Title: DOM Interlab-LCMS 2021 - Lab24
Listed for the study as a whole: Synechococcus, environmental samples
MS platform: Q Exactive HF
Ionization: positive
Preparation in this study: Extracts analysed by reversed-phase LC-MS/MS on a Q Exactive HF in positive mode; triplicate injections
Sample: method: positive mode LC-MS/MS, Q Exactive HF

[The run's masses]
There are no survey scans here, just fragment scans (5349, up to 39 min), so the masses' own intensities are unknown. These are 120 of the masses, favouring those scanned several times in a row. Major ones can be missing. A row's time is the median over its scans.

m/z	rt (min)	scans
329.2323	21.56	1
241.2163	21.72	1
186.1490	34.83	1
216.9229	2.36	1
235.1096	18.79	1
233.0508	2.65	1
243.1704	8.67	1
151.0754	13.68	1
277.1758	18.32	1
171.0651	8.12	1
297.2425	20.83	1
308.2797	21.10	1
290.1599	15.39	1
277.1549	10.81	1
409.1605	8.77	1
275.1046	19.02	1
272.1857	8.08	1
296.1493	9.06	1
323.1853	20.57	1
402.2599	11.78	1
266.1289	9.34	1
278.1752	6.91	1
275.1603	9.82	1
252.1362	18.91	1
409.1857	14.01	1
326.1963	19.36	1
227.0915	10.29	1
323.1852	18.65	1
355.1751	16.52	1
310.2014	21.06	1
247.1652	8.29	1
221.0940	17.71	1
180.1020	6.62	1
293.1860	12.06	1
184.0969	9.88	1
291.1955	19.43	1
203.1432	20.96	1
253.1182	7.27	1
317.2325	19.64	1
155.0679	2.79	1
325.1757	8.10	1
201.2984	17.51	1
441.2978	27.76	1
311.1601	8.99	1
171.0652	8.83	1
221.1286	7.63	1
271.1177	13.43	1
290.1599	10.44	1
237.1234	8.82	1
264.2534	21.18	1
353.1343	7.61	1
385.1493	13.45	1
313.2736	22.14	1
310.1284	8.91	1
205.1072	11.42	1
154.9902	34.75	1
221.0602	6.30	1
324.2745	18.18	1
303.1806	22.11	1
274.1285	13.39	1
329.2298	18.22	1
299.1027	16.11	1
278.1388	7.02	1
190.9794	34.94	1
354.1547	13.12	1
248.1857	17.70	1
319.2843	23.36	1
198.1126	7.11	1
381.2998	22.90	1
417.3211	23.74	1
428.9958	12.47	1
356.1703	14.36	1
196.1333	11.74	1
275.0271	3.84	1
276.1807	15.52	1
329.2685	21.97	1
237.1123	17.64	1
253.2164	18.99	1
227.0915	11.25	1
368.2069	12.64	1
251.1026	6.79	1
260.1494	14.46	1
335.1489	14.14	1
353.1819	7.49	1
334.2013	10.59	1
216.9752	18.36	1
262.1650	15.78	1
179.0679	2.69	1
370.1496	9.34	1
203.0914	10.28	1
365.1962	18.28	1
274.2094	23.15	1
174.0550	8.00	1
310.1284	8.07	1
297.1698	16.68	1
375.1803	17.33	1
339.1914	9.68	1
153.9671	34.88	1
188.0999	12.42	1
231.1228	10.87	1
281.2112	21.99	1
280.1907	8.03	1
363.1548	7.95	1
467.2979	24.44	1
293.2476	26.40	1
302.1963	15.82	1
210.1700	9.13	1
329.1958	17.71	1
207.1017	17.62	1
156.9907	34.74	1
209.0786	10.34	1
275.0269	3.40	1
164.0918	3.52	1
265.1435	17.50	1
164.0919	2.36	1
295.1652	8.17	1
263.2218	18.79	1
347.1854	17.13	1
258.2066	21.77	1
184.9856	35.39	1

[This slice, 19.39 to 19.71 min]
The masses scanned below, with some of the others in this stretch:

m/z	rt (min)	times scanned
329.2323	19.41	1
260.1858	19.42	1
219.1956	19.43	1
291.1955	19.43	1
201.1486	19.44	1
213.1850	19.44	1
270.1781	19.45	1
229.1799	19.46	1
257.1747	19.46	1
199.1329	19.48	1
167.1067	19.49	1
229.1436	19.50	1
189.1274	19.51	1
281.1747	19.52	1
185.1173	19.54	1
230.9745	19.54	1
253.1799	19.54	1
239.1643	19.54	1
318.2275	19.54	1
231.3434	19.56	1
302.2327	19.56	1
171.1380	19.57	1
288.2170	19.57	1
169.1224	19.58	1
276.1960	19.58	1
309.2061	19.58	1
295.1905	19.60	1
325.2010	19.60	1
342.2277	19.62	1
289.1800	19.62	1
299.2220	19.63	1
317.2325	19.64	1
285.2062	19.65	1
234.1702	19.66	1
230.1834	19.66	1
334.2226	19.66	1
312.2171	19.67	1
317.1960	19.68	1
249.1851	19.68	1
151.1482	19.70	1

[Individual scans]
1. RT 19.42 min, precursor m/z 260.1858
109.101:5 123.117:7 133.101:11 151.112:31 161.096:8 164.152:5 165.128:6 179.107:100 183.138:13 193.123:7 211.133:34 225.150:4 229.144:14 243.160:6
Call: Composition C13H26NO4+; not identified further. Likely class: Fatty Acyls.
Assigned peaks:
m/z 109.101 C8H13+
m/z 123.117 C9H15+
m/z 133.101 C10H13+
m/z 151.112 C10H15O+
m/z 161.096 C11H13O+
m/z 165.128 C11H17O+
m/z 179.107 C11H15O2+
m/z 183.138 C11H19O2+ (loss of C2H7NO2)
m/z 193.123 C12H17O2+
m/z 211.133 C12H19O3+
m/z 225.150 C13H21O3+ (loss of H2O + NH3)
m/z 229.144 C12H21O4+ (loss of CH5N)
m/z 243.160 C13H23O4+ (loss of NH3)

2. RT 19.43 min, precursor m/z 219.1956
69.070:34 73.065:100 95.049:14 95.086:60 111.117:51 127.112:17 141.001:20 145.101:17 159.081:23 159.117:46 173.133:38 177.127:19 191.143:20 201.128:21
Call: Ion C12H27O3+, likely [M+H]+ of C12H26O3; structure open.
Candidates for C12H26O3 [M+H]+, with the chance of each:
15% 8,8-Dimethoxy-2,6-dimethyl-2-octanol, COC(CC(C)CCCC(C)(C)O)OC
85% other
Assigned peaks:
m/z 69.070 C5H9+
m/z 73.065 C4H9O+
m/z 95.086 C7H11+
m/z 111.117 C8H15+

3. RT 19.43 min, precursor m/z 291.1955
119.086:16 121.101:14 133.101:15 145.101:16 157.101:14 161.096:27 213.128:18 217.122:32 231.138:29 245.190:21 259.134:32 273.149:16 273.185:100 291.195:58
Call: Composition C18H27O3+; not identified further.
Candidates for C18H26O3 [M+H]+, with the chance of each:
5% CCC=CCC1C(=O)C=CC1=CCCCCCCC(=O)O
4% Ecklonialactone A, CCC1OC(=O)CCCCC=CCC=CC2C1CC1OC12
91% other
Assigned peaks:
m/z 119.086 C9H11+
m/z 121.101 C9H13+
m/z 133.101 C10H13+
m/z 145.101 C11H13+
m/z 157.101 C12H13+
m/z 161.096 C11H13O+
m/z 213.128 C15H17O+
m/z 217.122 C14H17O2+ (loss of C4H10O)
m/z 231.138 C15H19O2+ (loss of C3H8O)
m/z 245.190 C17H25O+ (loss of CH2O2)
m/z 273.185 C18H25O2+ (loss of H2O)
m/z 291.195 C18H27O3+ (precursor)

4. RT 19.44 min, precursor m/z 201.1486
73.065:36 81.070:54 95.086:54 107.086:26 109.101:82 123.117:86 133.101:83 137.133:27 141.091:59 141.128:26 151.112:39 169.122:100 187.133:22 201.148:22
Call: Ion C11H21O3+, likely [M+H]+ of C11H20O3; structure open.
Assigned peaks:
m/z 73.065 C4H9O+
m/z 81.070 C6H9+
m/z 95.086 C7H11+
m/z 107.086 C8H11+
m/z 109.101 C8H13+ (loss of C3H8O3)
m/z 123.117 C9H15+ (loss of C2H6O3)
m/z 133.101 C10H13+
m/z 137.133 C10H17+ (loss of CH2O2 + H2O)
m/z 141.091 C8H13O2+ (loss of C3H8O)
m/z 141.128 C9H17O+ (loss of C2H4O2)
m/z 151.112 C10H15O+
m/z 169.122 C10H17O2+ (loss of CH4O)
m/z 187.133 C10H19O3+ (loss of CH2)
m/z 201.148 C11H21O3+ (precursor)

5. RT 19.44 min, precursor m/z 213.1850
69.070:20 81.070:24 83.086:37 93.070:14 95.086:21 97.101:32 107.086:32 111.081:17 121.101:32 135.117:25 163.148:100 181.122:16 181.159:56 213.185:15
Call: Composition C13H25O2+; not identified further.
Candidates for C13H26O3 [M+H-H2O]+, with the chance of each:
7% methyl 5-hydroxydodecanoate, CCCCCCCC(O)CCCC(=O)OC
5% methyl 10-hydroxydodecanoate, CCC(O)CCCCCCCCC(=O)OC
3% methyl 4-hydroxydodecanoate, CCCCCCCCC(O)CCC(=O)OC
85% other
Assigned peaks:
m/z 69.070 C5H9+
m/z 81.070 C6H9+
m/z 83.086 C6H11+
m/z 93.070 C7H9+
m/z 95.086 C7H11+
m/z 97.101 C7H13+
m/z 107.086 C8H11+
m/z 111.081 C7H11O+
m/z 135.117 C10H15+
m/z 163.148 C12H19+
m/z 181.159 C12H21O+ (loss of CH4O)
m/z 213.185 C13H25O2+ (precursor)

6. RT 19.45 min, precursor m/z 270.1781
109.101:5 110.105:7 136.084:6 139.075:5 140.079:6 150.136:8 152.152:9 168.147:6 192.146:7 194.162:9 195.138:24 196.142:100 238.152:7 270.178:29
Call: Not annotated.

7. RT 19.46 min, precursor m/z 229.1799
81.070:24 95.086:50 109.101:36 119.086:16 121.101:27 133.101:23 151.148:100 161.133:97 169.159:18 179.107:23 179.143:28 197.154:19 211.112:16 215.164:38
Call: Composition C13H25O3+; not identified further.
Assigned peaks:
m/z 81.070 C6H9+
m/z 95.086 C7H11+
m/z 109.101 C8H13+
m/z 119.086 C9H11+
m/z 121.101 C9H13+
m/z 133.101 C10H13+
m/z 151.148 C11H19+ (loss of C2H6O3)
m/z 161.133 C12H17+
m/z 169.159 C11H21O+ (loss of C2H4O2)
m/z 179.143 C12H19O+
m/z 197.154 C12H21O2+ (loss of CH4O)
m/z 215.164 C12H23O3+ (loss of CH2)

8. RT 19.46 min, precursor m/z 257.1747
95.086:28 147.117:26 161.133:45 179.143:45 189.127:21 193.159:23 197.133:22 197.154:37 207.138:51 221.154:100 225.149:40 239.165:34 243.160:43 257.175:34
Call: Composition C14H25O4+; not identified further.
Assigned peaks:
m/z 95.086 C7H11+
m/z 147.117 C11H15+
m/z 161.133 C12H17+
m/z 179.143 C12H19O+ (loss of C2H6O3)
m/z 189.127 C13H17O+
m/z 193.159 C13H21O+ (loss of CH2O2 + H2O)
m/z 197.154 C12H21O2+ (loss of C2H4O2)
m/z 207.138 C13H19O2+
m/z 221.154 C14H21O2+ (loss of 2 H2O)
m/z 225.149 C13H21O3+ (loss of CH4O)
m/z 239.165 C14H23O3+ (loss of H2O)
m/z 243.160 C13H23O4+ (loss of CH2)
m/z 257.175 C14H25O4+ (precursor)

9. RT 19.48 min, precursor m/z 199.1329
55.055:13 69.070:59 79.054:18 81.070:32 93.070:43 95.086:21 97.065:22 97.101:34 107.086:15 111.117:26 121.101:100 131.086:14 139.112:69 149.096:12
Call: Composition C11H19O3+; not identified further.
Assigned peaks:
m/z 55.055 C4H7+
m/z 69.070 C5H9+
m/z 79.054 C6H7+
m/z 81.070 C6H9+
m/z 93.070 C7H9+
m/z 95.086 C7H11+
m/z 97.065 C6H9O+
m/z 97.101 C7H13+
m/z 107.086 C8H11+ (loss of C3H8O3)
m/z 111.117 C8H15+ (loss of C3H4O3)
m/z 121.101 C9H13+ (loss of C2H6O3)
m/z 131.086 C10H11+
m/z 139.112 C9H15O+ (loss of C2H4O2)
m/z 149.096 C10H13O+

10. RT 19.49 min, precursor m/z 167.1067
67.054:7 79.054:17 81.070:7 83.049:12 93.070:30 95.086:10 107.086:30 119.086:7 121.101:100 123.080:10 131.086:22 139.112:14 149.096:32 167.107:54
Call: Composition C10H15O2+; not identified further.
Assigned peaks:
m/z 67.054 C5H7+
m/z 79.054 C6H7+ (loss of C4H8O2)
m/z 81.070 C6H9+ (loss of C4H6O2)
m/z 83.049 C5H7O+ (loss of C5H8O)
m/z 93.070 C7H9+ (loss of C3H6O2)
m/z 95.086 C7H11+ (loss of C3H4O2)
m/z 107.086 C8H11+ (loss of C2H4O2)
m/z 119.086 C9H11+ (loss of CH4O2)
m/z 121.101 C9H13+ (loss of CH2O2)
m/z 123.080 C8H11O+ (loss of C2H4O)
m/z 131.086 C10H11+ (loss of 2 H2O)
m/z 139.112 C9H15O+ (loss of CO)
m/z 149.096 C10H13O+ (loss of H2O)
m/z 167.107 C10H15O2+ (precursor)

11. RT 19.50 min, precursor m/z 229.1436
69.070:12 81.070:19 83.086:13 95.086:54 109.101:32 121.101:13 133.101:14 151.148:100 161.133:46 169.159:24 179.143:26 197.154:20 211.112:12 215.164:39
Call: Ion C12H21O4+, likely [M+H]+ of C12H20O4; structure open.
Assigned peaks:
m/z 69.070 C5H9+
m/z 81.070 C6H9+
m/z 83.086 C6H11+
m/z 95.086 C7H11+
m/z 109.101 C8H13+
m/z 121.101 C9H13+
m/z 133.101 C10H13+
m/z 151.148 C11H19+ (loss of CH2O4)

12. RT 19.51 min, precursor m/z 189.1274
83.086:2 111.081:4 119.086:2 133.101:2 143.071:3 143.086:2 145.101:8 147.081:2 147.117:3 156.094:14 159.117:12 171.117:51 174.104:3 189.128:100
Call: Composition C13H17O+; not identified further.
Assigned peaks:
m/z 83.086 C6H11+
m/z 111.081 C7H11O+ (loss of C6H6)
m/z 145.101 C11H13+ (loss of C2H4O)
m/z 147.117 C11H15+ (loss of C2H2O)
m/z 156.094 C12H12+•
m/z 159.117 C12H15+ (loss of CH2O)
m/z 171.117 C13H15+ (loss of H2O)
m/z 189.128 C13H17O+ (precursor)

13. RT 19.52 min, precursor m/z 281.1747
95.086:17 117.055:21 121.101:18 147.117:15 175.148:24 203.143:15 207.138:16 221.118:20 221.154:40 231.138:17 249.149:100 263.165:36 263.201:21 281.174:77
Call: Composition C16H25O4+; not identified further.
Assigned peaks:
m/z 95.086 C7H11+
m/z 117.055 C5H9O3+
m/z 121.101 C9H13+
m/z 147.117 C11H15+
m/z 175.148 C13H19+
m/z 203.143 C14H19O+ (loss of C2H6O3)
m/z 207.138 C13H19O2+ (loss of C3H6O2)
m/z 221.118 C13H17O3+ (loss of C3H8O)
m/z 221.154 C14H21O2+ (loss of C2H4O2)
m/z 231.138 C15H19O2+
m/z 249.149 C15H21O3+ (loss of CH4O)
m/z 263.165 C16H23O3+ (loss of H2O)
m/z 281.174 C16H25O4+ (precursor)

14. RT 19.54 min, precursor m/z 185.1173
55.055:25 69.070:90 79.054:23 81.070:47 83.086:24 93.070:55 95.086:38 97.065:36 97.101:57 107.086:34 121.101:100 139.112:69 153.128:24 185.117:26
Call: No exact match. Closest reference: FA 13:1;O2 ([M+H-H2O]+ 227.1642), shifted by -42.0470 (-C3H6). That gives C10H17O3+. The link is tentative.
Assigned peaks:
m/z 55.055 C4H7+
m/z 69.070 C5H9+
m/z 79.054 C6H7+
m/z 81.070 C6H9+
m/z 83.086 C6H11+
m/z 93.070 C7H9+ (loss of C3H8O3)
m/z 95.086 C7H11+ (loss of C3H6O3)
m/z 97.065 C6H9O+ (loss of C4H8O2)
m/z 97.101 C7H13+ (loss of C3H4O3)
m/z 107.086 C8H11+ (loss of C2H6O3)
m/z 121.101 C9H13+ (loss of CH2O2 + H2O)
m/z 139.112 C9H15O+ (loss of CH2O2)
m/z 185.117 C10H17O3+ (precursor)

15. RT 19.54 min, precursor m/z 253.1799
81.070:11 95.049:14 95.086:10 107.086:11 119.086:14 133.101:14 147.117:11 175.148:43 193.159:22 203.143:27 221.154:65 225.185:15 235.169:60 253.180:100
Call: Composition C15H25O3+; not identified further.
Assigned peaks:
m/z 81.070 C6H9+
m/z 95.049 C6H7O+
m/z 95.086 C7H11+
m/z 107.086 C8H11+
m/z 119.086 C9H11+
m/z 133.101 C10H13+
m/z 147.117 C11H15+
m/z 175.148 C13H19+ (loss of C2H6O3)
m/z 193.159 C13H21O+ (loss of C2H4O2)
m/z 203.143 C14H19O+
m/z 221.154 C14H21O2+ (loss of CH4O)
m/z 225.185 C14H25O2+ (loss of CO)
m/z 235.169 C15H23O2+ (loss of H2O)
m/z 253.180 C15H25O3+ (precursor)

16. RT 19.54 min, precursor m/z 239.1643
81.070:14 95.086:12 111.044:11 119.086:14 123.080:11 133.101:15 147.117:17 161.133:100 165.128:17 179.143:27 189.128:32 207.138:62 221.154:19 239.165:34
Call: Composition C14H23O3+; not identified further.
Assigned peaks:
m/z 81.070 C6H9+
m/z 95.086 C7H11+
m/z 111.044 C6H7O2+
m/z 119.086 C9H11+
m/z 123.080 C8H11O+
m/z 133.101 C10H13+
m/z 147.117 C11H15+ (loss of C3H8O3)
m/z 161.133 C12H17+ (loss of C2H6O3)
m/z 165.128 C11H17O+ (loss of C3H6O2)
m/z 179.143 C12H19O+ (loss of C2H4O2)
m/z 189.128 C13H17O+
m/z 207.138 C13H19O2+ (loss of CH4O)
m/z 221.154 C14H21O2+ (loss of H2O)
m/z 239.165 C14H23O3+ (precursor)

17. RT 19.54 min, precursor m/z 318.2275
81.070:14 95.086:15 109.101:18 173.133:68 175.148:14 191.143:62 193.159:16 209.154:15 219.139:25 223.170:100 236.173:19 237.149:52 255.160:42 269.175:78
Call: Composition C16H32NO5+; not identified further.
Assigned peaks:
m/z 81.070 C6H9+
m/z 95.086 C7H11+
m/z 109.101 C8H13+
m/z 173.133 C13H17+
m/z 175.148 C13H19+
m/z 191.143 C13H19O+
m/z 193.159 C13H21O+
m/z 209.154 C13H21O2+
m/z 219.139 C14H19O2+
m/z 223.170 C14H23O2+
m/z 237.149 C14H21O3+
m/z 255.160 C14H23O4+
m/z 269.175 C15H25O4+

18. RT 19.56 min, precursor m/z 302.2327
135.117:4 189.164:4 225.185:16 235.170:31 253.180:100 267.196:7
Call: Composition C16H32NO4+; not identified further.
Assigned peaks:
m/z 189.164 C14H21+
m/z 225.185 C14H25O2+ (loss of C2H7NO2)
m/z 235.170 C15H23O2+
m/z 253.180 C15H25O3+
m/z 267.196 C16H27O3+ (loss of H2O + NH3)

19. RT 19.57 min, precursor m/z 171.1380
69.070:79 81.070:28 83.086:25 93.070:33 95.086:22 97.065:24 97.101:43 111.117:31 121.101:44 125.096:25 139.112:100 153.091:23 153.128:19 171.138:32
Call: Composition C10H19O2+; not identified further.
Assigned peaks:
m/z 69.070 C5H9+
m/z 81.070 C6H9+ (loss of C4H10O2)
m/z 83.086 C6H11+ (loss of C4H8O2)
m/z 93.070 C7H9+
m/z 95.086 C7H11+ (loss of C3H8O2)
m/z 97.065 C6H9O+ (loss of C4H10O)
m/z 97.101 C7H13+ (loss of C3H6O2)
m/z 111.117 C8H15+ (loss of C2H4O2)
m/z 121.101 C9H13+
m/z 125.096 C8H13O+ (loss of C2H6O)
m/z 139.112 C9H15O+ (loss of CH4O)
m/z 153.128 C10H17O+ (loss of H2O)
m/z 171.138 C10H19O2+ (precursor)

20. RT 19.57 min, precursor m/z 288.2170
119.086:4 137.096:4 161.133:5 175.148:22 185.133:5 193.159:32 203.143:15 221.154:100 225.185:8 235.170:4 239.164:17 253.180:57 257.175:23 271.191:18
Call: Composition C15H30NO4+; not identified further.
Assigned peaks:
m/z 161.133 C12H17+
m/z 175.148 C13H19+
m/z 185.133 C14H17+
m/z 193.159 C13H21O+
m/z 203.143 C14H19O+
m/z 221.154 C14H21O2+
m/z 225.185 C14H25O2+ (loss of CH5NO2)
m/z 235.170 C15H23O2+ (loss of 2 H2O + NH3)
m/z 239.164 C14H23O3+
m/z 253.180 C15H25O3+ (loss of H2O + NH3)
m/z 257.175 C14H25O4+ (loss of CH5N)
m/z 271.191 C15H27O4+ (loss of NH3)

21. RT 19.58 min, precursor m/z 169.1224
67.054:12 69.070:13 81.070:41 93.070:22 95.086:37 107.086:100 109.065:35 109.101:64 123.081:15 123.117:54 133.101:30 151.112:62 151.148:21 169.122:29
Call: Composition C10H17O2+; not identified further.
Assigned peaks:
m/z 67.054 C5H7+
m/z 69.070 C5H9+
m/z 81.070 C6H9+ (loss of C4H8O2)
m/z 93.070 C7H9+ (loss of C3H8O2)
m/z 95.086 C7H11+ (loss of C3H6O2)
m/z 107.086 C8H11+ (loss of C2H6O2)
m/z 109.065 C7H9O+ (loss of C3H8O)
m/z 109.101 C8H13+ (loss of C2H4O2)
m/z 123.081 C8H11O+ (loss of C2H6O)
m/z 123.117 C9H15+ (loss of CH2O2)
m/z 133.101 C10H13+ (loss of 2 H2O)
m/z 151.112 C10H15O+ (loss of H2O)
m/z 169.122 C10H17O2+ (precursor)

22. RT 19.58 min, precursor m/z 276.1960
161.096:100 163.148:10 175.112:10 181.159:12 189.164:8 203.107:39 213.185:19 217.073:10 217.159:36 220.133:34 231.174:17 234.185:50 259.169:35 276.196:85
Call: Composition C17H26NO2+; not identified further.
Assigned peaks:
m/z 161.096 C11H13O+
m/z 163.148 C12H19+
m/z 175.112 C12H15O+
m/z 181.159 C12H21O+ (loss of C5H5NO)
m/z 189.164 C14H21+ (loss of C3H5NO2)
m/z 203.107 C13H15O2+ (loss of C4H11N)
m/z 217.159 C15H21O+ (loss of C2H5NO)
m/z 220.133 C13H18NO2+ (loss of C4H8)
m/z 231.174 C16H23O+ (loss of CH3NO)
m/z 234.185 C15H24NO+ (loss of C2H2O)
m/z 259.169 C17H23O2+ (loss of NH3)
m/z 276.196 C17H26NO2+ (precursor)

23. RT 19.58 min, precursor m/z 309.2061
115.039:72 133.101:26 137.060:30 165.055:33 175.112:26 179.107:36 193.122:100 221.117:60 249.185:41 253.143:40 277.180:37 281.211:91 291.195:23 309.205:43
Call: Composition C18H29O4+; not identified further.
Assigned peaks:
m/z 115.039 C5H7O3+
m/z 133.101 C10H13+
m/z 137.060 C8H9O2+
m/z 165.055 C9H9O3+
m/z 175.112 C12H15O+
m/z 179.107 C11H15O2+
m/z 193.122 C12H17O2+
m/z 221.117 C13H17O3+ (loss of C5H12O)
m/z 249.185 C16H25O2+ (loss of C2H4O2)
m/z 253.143 C14H21O4+ (loss of C4H8)
m/z 277.180 C17H25O3+ (loss of CH4O)
m/z 281.211 C17H29O3+ (loss of CO)
m/z 291.195 C18H27O3+ (loss of H2O)
m/z 309.205 C18H29O4+ (precursor)

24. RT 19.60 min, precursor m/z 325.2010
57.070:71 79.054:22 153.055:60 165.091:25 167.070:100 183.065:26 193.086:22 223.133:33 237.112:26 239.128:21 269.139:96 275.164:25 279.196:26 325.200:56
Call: Composition C18H29O5+; not identified further.
Assigned peaks:
m/z 57.070 C4H9+
m/z 79.054 C6H7+
m/z 153.055 C8H9O3+
m/z 165.091 C10H13O2+
m/z 167.070 C9H11O3+
m/z 183.065 C9H11O4+
m/z 193.086 C11H13O3+
m/z 223.133 C13H19O3+
m/z 237.112 C13H17O4+ (loss of C5H12O)
m/z 239.128 C13H19O4+ (loss of C5H10O)
m/z 269.139 C14H21O5+ (loss of C4H8)
m/z 275.164 C17H23O3+
m/z 279.196 C17H27O3+ (loss of CH2O2)
m/z 325.200 C18H29O5+ (precursor)

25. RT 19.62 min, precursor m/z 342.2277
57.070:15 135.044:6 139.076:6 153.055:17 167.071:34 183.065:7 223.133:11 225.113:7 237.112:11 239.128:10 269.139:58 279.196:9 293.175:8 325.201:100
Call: Ion C18H32NO5+, likely [M+NH4]+ of C18H28O5; structure open.
Assigned peaks:
m/z 57.070 C4H9+
m/z 135.044 C8H7O2+
m/z 139.076 C8H11O2+
m/z 153.055 C8H9O3+
m/z 167.071 C9H11O3+
m/z 183.065 C9H11O4+
m/z 223.133 C13H19O3+
m/z 225.113 C12H17O4+
m/z 239.128 C13H19O4+
m/z 269.139 C14H21O5+ (loss of C4H11N)
m/z 279.196 C17H27O3+ (loss of CH5NO2)
m/z 293.175 C17H25O4+
m/z 325.201 C18H29O5+ (loss of NH3)

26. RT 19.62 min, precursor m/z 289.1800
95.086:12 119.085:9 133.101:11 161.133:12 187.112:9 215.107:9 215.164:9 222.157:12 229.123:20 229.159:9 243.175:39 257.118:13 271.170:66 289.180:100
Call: Composition C18H25O3+; not identified further.
Assigned peaks:
m/z 95.086 C7H11+
m/z 119.085 C9H11+
m/z 133.101 C10H13+
m/z 161.133 C12H17+
m/z 187.112 C13H15O+
m/z 215.107 C14H15O2+ (loss of C4H10O)
m/z 229.123 C15H17O2+ (loss of C3H8O)
m/z 229.159 C16H21O+ (loss of C2H4O2)
m/z 243.175 C17H23O+ (loss of CH2O2)
m/z 271.170 C18H23O2+ (loss of H2O)
m/z 289.180 C18H25O3+ (precursor)

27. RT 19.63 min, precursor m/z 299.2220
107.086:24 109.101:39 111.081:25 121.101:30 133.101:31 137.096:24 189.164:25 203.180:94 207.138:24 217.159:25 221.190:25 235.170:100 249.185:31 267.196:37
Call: Composition C17H31O4+; not identified further.
Assigned peaks:
m/z 107.086 C8H11+
m/z 109.101 C8H13+
m/z 111.081 C7H11O+
m/z 121.101 C9H13+
m/z 133.101 C10H13+
m/z 137.096 C9H13O+
m/z 189.164 C14H21+
m/z 203.180 C15H23+
m/z 217.159 C15H21O+
m/z 221.190 C15H25O+ (loss of C2H6O3)
m/z 235.170 C15H23O2+
m/z 249.185 C16H25O2+
m/z 267.196 C16H27O3+ (loss of CH4O)

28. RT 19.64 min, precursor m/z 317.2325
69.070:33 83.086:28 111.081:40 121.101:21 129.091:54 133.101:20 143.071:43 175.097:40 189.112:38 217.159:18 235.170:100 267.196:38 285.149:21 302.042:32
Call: Ion C17H33O5+, likely [M+H]+ of C17H32O5; structure open.
Assigned peaks:
m/z 69.070 C5H9+
m/z 83.086 C6H11+
m/z 111.081 C7H11O+
m/z 121.101 C9H13+
m/z 129.091 C7H13O2+
m/z 133.101 C10H13+
m/z 143.071 C7H11O3+
m/z 175.097 C8H15O4+
m/z 189.112 C9H17O4+
m/z 217.159 C15H21O+
m/z 235.170 C15H23O2+
m/z 267.196 C16H27O3+

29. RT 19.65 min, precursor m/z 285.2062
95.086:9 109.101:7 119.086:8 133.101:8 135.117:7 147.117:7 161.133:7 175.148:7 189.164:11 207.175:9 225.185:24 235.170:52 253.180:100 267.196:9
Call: Ion C16H29O4+, likely [M+H]+ of C16H28O4; structure open.
Assigned peaks:
m/z 95.086 C7H11+
m/z 109.101 C8H13+
m/z 119.086 C9H11+
m/z 133.101 C10H13+
m/z 135.117 C10H15+
m/z 147.117 C11H15+
m/z 175.148 C13H19+
m/z 189.164 C14H21+
m/z 207.175 C14H23O+ (loss of C2H6O3)
m/z 225.185 C14H25O2+ (loss of C2H4O2)
m/z 235.170 C15H23O2+
m/z 253.180 C15H25O3+ (loss of CH4O)
m/z 267.196 C16H27O3+ (loss of H2O)

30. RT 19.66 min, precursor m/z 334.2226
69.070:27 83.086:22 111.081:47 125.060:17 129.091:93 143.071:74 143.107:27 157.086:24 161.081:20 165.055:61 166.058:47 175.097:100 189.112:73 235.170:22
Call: Ion C16H32NO6+, likely [M+NH4]+ of C16H28O6; structure open.
Assigned peaks:
m/z 69.070 C5H9+
m/z 83.086 C6H11+
m/z 111.081 C7H11O+
m/z 125.060 C7H9O2+
m/z 129.091 C7H13O2+
m/z 143.071 C7H11O3+
m/z 143.107 C8H15O2+
m/z 157.086 C8H13O3+
m/z 161.081 C7H13O4+
m/z 165.055 C9H9O3+
m/z 175.097 C8H15O4+
m/z 189.112 C9H17O4+
m/z 235.170 C15H23O2+

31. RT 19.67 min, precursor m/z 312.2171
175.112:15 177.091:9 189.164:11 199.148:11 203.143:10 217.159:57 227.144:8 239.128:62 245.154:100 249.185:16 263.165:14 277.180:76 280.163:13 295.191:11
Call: Ion C17H30NO4+, likely [M+NH4]+ of C17H26O4; structure open.
Assigned peaks:
m/z 189.164 C14H21+
m/z 199.148 C15H19+
m/z 203.143 C14H19O+
m/z 217.159 C15H21O+
m/z 227.144 C16H19O+
m/z 239.128 C13H19O4+ (loss of C4H11N)
m/z 245.154 C16H21O2+
m/z 249.185 C16H25O2+ (loss of CH5NO2)
m/z 263.165 C16H23O3+
m/z 277.180 C17H25O3+ (loss of H2O + NH3)
m/z 295.191 C17H27O4+ (loss of NH3)

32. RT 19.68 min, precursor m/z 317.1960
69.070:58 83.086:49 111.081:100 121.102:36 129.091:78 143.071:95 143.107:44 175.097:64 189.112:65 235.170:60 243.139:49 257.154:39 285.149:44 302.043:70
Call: Elutes with scan 30, and together they fit one molecule, C16H28O6, as [M+NH4]+ there and [M+H]+ here. The ion is then C16H29O6+.
Assigned peaks:
m/z 69.070 C5H9+
m/z 83.086 C6H11+
m/z 111.081 C7H11O+
m/z 121.102 C9H13+
m/z 129.091 C7H13O2+
m/z 143.071 C7H11O3+
m/z 143.107 C8H15O2+
m/z 175.097 C8H15O4+
m/z 189.112 C9H17O4+
m/z 235.170 C15H23O2+

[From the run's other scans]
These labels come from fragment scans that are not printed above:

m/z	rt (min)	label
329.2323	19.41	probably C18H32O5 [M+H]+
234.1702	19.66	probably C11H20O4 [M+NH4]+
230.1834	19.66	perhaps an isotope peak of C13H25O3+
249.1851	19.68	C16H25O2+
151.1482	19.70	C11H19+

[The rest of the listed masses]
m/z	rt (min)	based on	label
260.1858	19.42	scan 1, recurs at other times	C13H26NO4+ (perhaps background, or a peak's tail)
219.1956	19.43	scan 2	probably C12H26O3 [M+H]+
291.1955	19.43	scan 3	C18H27O3+
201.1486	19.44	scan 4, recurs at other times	probably C11H20O3 [M+H]+ (perhaps background, or a peak's tail)
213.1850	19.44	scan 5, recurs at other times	C13H25O2+ (perhaps background, or a peak's tail)
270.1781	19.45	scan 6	unknown
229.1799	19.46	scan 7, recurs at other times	C13H25O3+ (perhaps background, or a peak's tail)
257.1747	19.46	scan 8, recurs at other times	C14H25O4+ (perhaps background, or a peak's tail)
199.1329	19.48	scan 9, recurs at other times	C11H19O3+ (perhaps background, or a peak's tail)
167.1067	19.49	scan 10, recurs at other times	C10H15O2+ (perhaps background, or a peak's tail)
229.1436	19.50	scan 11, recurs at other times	probably C12H20O4 [M+H]+ (perhaps background, or a peak's tail)
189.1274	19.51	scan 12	C13H17O+
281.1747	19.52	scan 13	C16H25O4+
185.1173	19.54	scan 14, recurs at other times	C10H17O3+ (perhaps background, or a peak's tail)
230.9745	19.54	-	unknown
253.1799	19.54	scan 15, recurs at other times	C15H25O3+ (perhaps background, or a peak's tail)
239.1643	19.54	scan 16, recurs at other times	C14H23O3+ (perhaps background, or a peak's tail)
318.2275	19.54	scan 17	C16H32NO5+
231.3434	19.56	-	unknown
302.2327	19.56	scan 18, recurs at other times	C16H32NO4+ (perhaps background, or a peak's tail)
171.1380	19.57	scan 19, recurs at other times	C10H19O2+ (perhaps background, or a peak's tail)
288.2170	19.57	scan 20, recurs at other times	C15H30NO4+ (perhaps background, or a peak's tail)
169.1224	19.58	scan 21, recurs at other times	C10H17O2+ (perhaps background, or a peak's tail)
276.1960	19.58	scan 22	C17H26NO2+
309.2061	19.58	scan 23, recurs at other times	C18H29O4+ (perhaps background, or a peak's tail)
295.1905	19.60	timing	probably [M+H]+ of the molecule that gives 312.2171 (C17H26O4)
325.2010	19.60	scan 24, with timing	probably [M+H]+ of the molecule that gives 342.2277 (C18H28O5)
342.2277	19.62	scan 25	probably C18H28O5 [M+NH4]+
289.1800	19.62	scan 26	C18H25O3+
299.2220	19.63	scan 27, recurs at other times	C17H31O4+ (perhaps background, or a peak's tail)
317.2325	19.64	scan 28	probably C17H32O5 [M+H]+
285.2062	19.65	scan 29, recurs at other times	probably C16H28O4 [M+H]+ (perhaps background, or a peak's tail)
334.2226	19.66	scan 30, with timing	probably [M+NH4]+ of the molecule that gives 317.1960 (C16H28O6)
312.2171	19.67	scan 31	probably C17H26O4 [M+NH4]+
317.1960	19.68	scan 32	probably C16H28O6 [M+H]+

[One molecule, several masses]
- At 19.62 min, 2 masses probably come from one molecule, C18H28O5: 342.2277 [M+NH4]+ and 325.2010 [M+H]+.
- At 19.67 min, 2 masses probably come from one molecule, C17H26O4: 312.2171 [M+NH4]+ and 295.1905 [M+H]+.
- At 19.68 min, 2 masses probably come from one molecule, C16H28O6: 317.1960 [M+H]+ and 334.2226 [M+NH4]+.